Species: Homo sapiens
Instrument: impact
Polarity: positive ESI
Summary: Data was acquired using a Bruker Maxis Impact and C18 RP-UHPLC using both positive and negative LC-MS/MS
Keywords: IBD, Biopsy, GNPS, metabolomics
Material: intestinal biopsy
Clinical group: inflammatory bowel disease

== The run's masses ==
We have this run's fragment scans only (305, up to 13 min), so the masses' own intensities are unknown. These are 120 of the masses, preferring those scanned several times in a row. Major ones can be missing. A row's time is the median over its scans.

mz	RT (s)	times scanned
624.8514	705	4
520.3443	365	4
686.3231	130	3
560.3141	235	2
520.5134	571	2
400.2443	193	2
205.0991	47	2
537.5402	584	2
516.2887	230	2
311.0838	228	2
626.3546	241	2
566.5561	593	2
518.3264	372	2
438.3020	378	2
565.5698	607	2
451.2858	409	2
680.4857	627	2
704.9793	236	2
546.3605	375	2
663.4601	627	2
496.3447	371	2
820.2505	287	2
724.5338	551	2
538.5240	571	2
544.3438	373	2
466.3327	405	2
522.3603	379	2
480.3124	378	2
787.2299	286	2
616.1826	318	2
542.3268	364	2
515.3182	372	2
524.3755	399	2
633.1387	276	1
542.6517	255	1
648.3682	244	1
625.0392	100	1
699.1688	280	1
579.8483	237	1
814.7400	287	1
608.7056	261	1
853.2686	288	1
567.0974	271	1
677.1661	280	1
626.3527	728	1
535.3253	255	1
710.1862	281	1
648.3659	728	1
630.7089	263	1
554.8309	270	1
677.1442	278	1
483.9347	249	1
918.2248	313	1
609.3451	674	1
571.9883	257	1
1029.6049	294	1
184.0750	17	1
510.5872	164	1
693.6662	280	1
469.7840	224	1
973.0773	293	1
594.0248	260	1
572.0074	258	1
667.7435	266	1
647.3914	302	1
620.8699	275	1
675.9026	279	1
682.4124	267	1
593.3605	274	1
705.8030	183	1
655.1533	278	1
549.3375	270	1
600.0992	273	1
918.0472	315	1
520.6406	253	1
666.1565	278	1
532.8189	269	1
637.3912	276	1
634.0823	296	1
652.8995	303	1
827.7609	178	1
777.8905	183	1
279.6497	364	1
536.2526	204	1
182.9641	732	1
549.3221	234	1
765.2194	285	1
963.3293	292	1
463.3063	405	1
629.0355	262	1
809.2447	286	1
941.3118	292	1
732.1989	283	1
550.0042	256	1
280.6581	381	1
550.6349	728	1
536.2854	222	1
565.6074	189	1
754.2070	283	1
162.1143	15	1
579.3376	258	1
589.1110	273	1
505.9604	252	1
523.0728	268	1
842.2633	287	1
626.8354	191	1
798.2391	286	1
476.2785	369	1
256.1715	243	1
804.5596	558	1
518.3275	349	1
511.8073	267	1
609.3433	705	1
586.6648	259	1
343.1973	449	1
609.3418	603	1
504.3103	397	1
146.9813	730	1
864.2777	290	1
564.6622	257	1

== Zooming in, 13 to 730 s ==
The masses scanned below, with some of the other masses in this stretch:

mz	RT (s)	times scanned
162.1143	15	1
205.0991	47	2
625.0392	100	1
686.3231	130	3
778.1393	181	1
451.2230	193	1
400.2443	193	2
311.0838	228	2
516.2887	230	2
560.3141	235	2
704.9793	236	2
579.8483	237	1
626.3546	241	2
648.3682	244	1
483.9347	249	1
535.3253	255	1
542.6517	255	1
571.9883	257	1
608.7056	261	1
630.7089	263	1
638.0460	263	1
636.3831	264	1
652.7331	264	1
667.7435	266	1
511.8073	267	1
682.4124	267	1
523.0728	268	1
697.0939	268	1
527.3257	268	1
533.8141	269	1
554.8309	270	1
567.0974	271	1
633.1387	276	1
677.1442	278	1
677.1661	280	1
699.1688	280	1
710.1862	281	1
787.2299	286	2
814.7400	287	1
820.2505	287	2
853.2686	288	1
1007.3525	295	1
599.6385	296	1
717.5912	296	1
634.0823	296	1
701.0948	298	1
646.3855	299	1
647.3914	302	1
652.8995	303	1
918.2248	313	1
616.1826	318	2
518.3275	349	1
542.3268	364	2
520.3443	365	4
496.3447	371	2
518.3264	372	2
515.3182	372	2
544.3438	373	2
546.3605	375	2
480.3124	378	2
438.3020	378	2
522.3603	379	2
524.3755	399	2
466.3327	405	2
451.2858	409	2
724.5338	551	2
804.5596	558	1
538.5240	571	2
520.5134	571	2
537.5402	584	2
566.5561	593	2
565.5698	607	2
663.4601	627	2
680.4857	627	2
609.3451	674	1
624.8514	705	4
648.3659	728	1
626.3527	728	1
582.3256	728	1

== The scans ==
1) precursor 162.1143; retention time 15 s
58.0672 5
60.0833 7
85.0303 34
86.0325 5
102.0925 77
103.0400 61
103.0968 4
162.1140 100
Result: The ion is C7H16NO3+.
Peaks:
- m/z 162.1140 C7H16NO3+ (precursor)
- m/z 103.0400 C4H7O3+
- m/z 102.0925 C5H12NO+

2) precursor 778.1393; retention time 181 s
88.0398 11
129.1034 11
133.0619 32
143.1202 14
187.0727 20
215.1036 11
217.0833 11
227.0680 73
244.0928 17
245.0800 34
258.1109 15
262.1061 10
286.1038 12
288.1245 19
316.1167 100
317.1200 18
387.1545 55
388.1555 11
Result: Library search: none. Formula: undetermined. Small ions: 129.1034 C6H13N2O+, 88.0398 C3H6NO2+.

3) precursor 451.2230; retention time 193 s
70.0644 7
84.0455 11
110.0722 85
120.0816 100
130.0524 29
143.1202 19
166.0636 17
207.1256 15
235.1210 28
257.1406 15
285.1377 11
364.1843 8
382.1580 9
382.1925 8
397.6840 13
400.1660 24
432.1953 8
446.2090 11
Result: Tentative composition C21H31N4O7+.
Peaks:
- m/z 400.1660 C21H24N2O6+•
- m/z 285.1377 C15H17N4O2+
- m/z 257.1406 C13H21O5+
- m/z 235.1210 C11H15N4O2+
- m/z 143.1202 C7H15N2O+
- m/z 120.0816 C8H10N+
- m/z 110.0722 C5H8N3+
- m/z 84.0455 C4H6NO+

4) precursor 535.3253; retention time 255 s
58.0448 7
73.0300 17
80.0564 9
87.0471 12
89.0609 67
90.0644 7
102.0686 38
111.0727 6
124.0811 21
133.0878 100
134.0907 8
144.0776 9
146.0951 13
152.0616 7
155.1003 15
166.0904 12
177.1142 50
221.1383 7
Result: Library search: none. Formula: undetermined. Small ions: 89.0609 C4H9O2+.

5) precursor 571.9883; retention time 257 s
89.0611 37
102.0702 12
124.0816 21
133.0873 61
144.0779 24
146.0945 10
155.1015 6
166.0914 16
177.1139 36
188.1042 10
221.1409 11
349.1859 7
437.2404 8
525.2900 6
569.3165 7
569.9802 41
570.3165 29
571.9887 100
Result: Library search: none. Formula: undetermined. Small ions: 89.0611 C4H9O2+.

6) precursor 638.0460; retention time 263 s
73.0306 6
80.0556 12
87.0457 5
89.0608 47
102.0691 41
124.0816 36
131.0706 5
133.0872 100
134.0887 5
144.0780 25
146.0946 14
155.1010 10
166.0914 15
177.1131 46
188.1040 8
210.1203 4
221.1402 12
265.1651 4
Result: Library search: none. Formula: undetermined. Small ions: 89.0608 C4H9O2+.

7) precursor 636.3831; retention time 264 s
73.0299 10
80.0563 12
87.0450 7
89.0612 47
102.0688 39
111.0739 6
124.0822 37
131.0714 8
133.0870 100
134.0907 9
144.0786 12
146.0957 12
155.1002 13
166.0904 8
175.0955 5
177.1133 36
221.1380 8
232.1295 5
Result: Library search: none. Formula: undetermined. Small ions: 131.0714 C6H11O3+, 89.0612 C4H9O2+, 87.0450 C4H7O2+.

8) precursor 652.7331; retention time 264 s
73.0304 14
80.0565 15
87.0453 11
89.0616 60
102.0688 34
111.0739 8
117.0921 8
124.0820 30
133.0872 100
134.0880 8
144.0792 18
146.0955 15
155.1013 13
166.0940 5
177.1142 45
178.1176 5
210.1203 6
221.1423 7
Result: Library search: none. Formula: undetermined. Small ions: 117.0921 C6H13O2+, 87.0453 C4H7O2+.

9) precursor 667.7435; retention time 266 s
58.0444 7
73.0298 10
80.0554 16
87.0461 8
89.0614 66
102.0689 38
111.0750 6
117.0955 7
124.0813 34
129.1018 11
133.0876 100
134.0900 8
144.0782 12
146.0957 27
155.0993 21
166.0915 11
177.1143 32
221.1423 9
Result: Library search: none. Formula: undetermined. Small ions: 73.0298 C3H5O2+.

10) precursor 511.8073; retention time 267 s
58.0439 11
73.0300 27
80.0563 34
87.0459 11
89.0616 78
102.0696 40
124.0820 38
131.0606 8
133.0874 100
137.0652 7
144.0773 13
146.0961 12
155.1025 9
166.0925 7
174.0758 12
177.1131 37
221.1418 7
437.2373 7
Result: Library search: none. Formula: undetermined.

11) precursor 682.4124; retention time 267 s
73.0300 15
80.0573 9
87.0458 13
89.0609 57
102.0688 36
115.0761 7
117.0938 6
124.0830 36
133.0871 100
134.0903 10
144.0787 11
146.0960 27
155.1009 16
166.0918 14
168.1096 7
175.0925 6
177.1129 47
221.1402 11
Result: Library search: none. Formula: undetermined. Small ions: 89.0609 C4H9O2+.

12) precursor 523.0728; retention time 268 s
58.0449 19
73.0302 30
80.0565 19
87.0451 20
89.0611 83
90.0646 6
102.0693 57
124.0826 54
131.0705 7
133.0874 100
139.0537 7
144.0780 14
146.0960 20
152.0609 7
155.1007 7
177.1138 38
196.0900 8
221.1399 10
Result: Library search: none. Formula: undetermined. Small ions: 89.0611 C4H9O2+, 87.0451 C4H7O2+.

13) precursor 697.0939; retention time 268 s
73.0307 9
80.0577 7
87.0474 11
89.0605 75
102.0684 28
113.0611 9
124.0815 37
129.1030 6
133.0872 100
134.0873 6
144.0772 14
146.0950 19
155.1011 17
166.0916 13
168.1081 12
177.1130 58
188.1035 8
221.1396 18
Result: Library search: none. Formula: undetermined. Small ions: 113.0611 C6H9O2+, 89.0605 C4H9O2+.

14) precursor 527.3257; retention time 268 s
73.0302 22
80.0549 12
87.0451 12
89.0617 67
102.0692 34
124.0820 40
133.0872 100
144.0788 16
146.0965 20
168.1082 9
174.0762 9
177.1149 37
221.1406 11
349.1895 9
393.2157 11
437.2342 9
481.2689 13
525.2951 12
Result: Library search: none. Formula: undetermined. Small ions: 87.0451 C4H7O2+.

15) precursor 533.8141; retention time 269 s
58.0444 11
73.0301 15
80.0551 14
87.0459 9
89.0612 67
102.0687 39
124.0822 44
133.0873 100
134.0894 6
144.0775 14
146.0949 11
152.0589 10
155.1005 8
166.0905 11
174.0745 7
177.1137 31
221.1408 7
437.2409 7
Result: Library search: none. Formula: undetermined. Small ions: 89.0612 C4H9O2+.

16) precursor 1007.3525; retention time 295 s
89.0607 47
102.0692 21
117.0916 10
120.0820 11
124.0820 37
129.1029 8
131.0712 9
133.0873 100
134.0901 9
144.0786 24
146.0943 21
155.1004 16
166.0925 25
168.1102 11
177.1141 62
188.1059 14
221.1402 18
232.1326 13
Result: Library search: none. Formula: undetermined. Small ions: 120.0820 C8H10N+, 89.0607 C4H9O2+.

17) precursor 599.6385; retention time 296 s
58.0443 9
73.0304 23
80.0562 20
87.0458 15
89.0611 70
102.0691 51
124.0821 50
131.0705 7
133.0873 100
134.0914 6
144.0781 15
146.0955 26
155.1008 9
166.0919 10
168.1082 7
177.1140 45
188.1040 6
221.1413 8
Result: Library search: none. Formula: undetermined. Small ions: 89.0611 C4H9O2+.

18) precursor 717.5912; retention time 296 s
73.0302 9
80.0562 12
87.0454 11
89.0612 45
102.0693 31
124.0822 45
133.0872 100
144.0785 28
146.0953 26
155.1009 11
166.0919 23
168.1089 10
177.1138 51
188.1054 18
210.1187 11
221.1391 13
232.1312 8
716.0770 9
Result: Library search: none. Formula: undetermined. Small ions: 89.0612 C4H9O2+, 87.0454 C4H7O2+.

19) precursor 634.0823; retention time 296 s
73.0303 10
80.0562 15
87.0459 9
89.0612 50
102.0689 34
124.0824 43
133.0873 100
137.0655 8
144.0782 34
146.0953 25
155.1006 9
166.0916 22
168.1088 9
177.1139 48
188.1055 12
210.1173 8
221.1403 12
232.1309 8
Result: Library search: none. Formula: undetermined. Small ions: 89.0612 C4H9O2+.

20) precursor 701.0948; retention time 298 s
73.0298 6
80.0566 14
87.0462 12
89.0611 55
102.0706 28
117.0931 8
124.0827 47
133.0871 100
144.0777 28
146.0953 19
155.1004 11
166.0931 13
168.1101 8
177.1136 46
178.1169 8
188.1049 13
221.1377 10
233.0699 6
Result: Level 4: C21H23F2N6O17P | [M+H]+.
Peaks:
- m/z 188.1049 C7H14N3O3+
- m/z 117.0931 C6H13O2+
- m/z 89.0611 C4H9O2+
- m/z 73.0298 C3H5O2+

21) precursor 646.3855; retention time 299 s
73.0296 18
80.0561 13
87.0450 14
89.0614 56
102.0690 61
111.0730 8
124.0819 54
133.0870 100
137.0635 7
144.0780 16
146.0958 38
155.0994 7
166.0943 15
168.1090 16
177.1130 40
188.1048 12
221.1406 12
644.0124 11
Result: Tentative composition C32H56NO12+. This spectrum alone may not be enough to confirm it.
Peaks:
- m/z 89.0614 C4H9O2+
- m/z 87.0450 C4H7O2+
- m/z 73.0296 C3H5O2+

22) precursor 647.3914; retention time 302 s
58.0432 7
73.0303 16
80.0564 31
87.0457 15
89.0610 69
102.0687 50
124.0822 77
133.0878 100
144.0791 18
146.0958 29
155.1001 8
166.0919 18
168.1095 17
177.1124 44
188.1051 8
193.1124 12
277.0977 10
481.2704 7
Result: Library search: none. Formula: undetermined. Small ions: 89.0610 C4H9O2+.

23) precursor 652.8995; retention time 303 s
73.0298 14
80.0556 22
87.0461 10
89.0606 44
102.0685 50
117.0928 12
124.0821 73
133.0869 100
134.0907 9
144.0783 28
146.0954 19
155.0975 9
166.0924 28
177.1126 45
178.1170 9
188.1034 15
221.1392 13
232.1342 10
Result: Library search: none. Formula: undetermined. Small ions: 117.0928 C6H13O2+, 89.0606 C4H9O2+.

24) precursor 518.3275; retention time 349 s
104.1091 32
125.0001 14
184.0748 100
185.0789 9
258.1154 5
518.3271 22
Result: lysophosphatidylcholine; LPC 18:3; C26H48NO7P; [M+H]+.
Peaks:
- m/z 518.3271 C26H49NO7P+ (precursor)
- m/z 258.1154 C15H16NO3+
- m/z 184.0748 C5H15NO4P+
- m/z 125.0001 C2H6O4P+

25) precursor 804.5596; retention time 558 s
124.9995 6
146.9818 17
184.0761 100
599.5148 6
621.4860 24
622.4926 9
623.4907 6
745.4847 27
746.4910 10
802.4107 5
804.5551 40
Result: The ion is C46H79NO8P+.

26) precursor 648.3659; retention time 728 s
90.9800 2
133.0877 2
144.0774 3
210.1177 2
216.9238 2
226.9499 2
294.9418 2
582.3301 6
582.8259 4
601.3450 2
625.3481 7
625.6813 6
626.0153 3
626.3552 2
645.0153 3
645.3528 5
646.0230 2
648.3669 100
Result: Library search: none. Formula: undetermined.

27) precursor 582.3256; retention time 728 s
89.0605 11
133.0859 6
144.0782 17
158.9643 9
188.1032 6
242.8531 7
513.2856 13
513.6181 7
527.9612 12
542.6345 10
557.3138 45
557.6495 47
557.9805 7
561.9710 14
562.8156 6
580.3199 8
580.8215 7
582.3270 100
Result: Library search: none. Formula: undetermined. Small ions: 89.0605 C4H9O2+.

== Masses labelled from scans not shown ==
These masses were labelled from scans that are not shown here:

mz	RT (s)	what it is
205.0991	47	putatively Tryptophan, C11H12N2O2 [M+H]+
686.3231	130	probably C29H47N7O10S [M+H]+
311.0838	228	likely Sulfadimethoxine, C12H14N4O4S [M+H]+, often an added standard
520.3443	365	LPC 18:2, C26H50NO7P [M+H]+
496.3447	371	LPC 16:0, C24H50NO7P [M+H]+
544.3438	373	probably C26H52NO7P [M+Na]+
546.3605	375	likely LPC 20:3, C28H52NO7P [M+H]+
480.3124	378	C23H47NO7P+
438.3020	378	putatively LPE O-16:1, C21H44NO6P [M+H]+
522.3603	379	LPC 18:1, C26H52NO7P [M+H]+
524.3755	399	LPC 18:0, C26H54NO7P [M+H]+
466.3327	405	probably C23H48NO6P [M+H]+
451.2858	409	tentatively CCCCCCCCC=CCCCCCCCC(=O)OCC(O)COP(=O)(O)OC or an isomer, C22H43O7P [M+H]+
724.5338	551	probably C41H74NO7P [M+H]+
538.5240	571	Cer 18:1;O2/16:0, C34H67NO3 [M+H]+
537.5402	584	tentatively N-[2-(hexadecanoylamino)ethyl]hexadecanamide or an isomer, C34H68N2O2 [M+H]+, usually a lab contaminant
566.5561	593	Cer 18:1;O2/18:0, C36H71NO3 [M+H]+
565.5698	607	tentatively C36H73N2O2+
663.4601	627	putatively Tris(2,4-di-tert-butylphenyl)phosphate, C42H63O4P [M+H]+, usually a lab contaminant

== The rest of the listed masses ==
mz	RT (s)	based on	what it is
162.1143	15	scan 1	C7H16NO3+
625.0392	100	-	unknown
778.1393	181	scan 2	unknown
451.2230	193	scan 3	tentatively C21H31N4O7+
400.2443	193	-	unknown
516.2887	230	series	likely an ethoxylated polymer, one of a series with steps of C2H4O
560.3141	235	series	likely an ethoxylated polymer, one of a series with steps of C2H4O
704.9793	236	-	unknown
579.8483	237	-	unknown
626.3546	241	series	likely an ethoxylated polymer, one of a series with steps of C2H4O
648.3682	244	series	likely an ethoxylated polymer, one of a series with steps of C2H4O
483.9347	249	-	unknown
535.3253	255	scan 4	unknown
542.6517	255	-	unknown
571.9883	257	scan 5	unknown
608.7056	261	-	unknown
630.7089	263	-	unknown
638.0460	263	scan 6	unknown
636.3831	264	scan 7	unknown
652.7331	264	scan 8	unknown
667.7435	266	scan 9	unknown
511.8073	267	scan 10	unknown
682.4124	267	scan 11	unknown
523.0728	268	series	likely an ethoxylated polymer, one of a series with steps of C2H4O
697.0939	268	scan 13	unknown
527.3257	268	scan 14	unknown
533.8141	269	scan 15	unknown
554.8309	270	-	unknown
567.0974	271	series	likely an ethoxylated polymer, one of a series with steps of C2H4O
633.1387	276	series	likely an ethoxylated polymer, one of a series with steps of C2H4O
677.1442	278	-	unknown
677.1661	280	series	likely an ethoxylated polymer, one of a series with steps of C2H4O
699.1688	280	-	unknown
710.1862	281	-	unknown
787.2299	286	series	likely an ethoxylated polymer, one of a series with steps of C2H4O
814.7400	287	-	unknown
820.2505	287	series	likely an ethoxylated polymer, one of a series with steps of C2H4O
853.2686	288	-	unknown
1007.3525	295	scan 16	unknown
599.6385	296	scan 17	unknown
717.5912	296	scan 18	unknown
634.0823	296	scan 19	unknown
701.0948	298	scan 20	probably C21H23F2N6O17P [M+H]+
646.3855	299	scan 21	tentatively C32H56NO12+
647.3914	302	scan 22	unknown
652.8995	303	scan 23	unknown
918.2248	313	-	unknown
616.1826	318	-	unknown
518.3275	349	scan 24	LPC 18:3, C26H48NO7P [M+H]+
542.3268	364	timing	probably [M+Na]+ of the molecule that gives 520.3443 (LPC 18:2)
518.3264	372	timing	probably [M+Na]+ of the molecule that gives 496.3447 (LPC 16:0)
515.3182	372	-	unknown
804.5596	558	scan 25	probably C46H79NO8P+
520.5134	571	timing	probably [M+H-H2O]+ of the molecule that gives 538.5240 (Cer 18:1;O2/16:0)
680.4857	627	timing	probably [M+NH4]+ of the molecule that gives 663.4601 (putatively Tris(2,4-di-tert-butylphenyl)phosphate), usually a lab contaminant
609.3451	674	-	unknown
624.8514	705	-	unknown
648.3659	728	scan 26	unknown
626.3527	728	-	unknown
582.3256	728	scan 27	unknown

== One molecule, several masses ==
- At 365 s, 2 masses probably come from one molecule, LPC 18:2 (C26H50NO7P): 520.3443 [M+H]+ and 542.3268 [M+Na]+.
- At 371 s, 2 masses probably come from one molecule, LPC 16:0 (C24H50NO7P): 496.3447 [M+H]+ and 518.3264 [M+Na]+.
- At 571 s, 2 masses probably come from one molecule, Cer 18:1;O2/16:0 (C34H67NO3): 538.5240 [M+H]+ and 520.5134 [M+H-H2O]+.
- At 627 s, 2 masses probably come from one molecule, putatively Tris(2,4-di-tert-butylphenyl)phosphate (C42H63O4P), usually a lab contaminant: 663.4601 [M+H]+ and 680.4857 [M+NH4]+.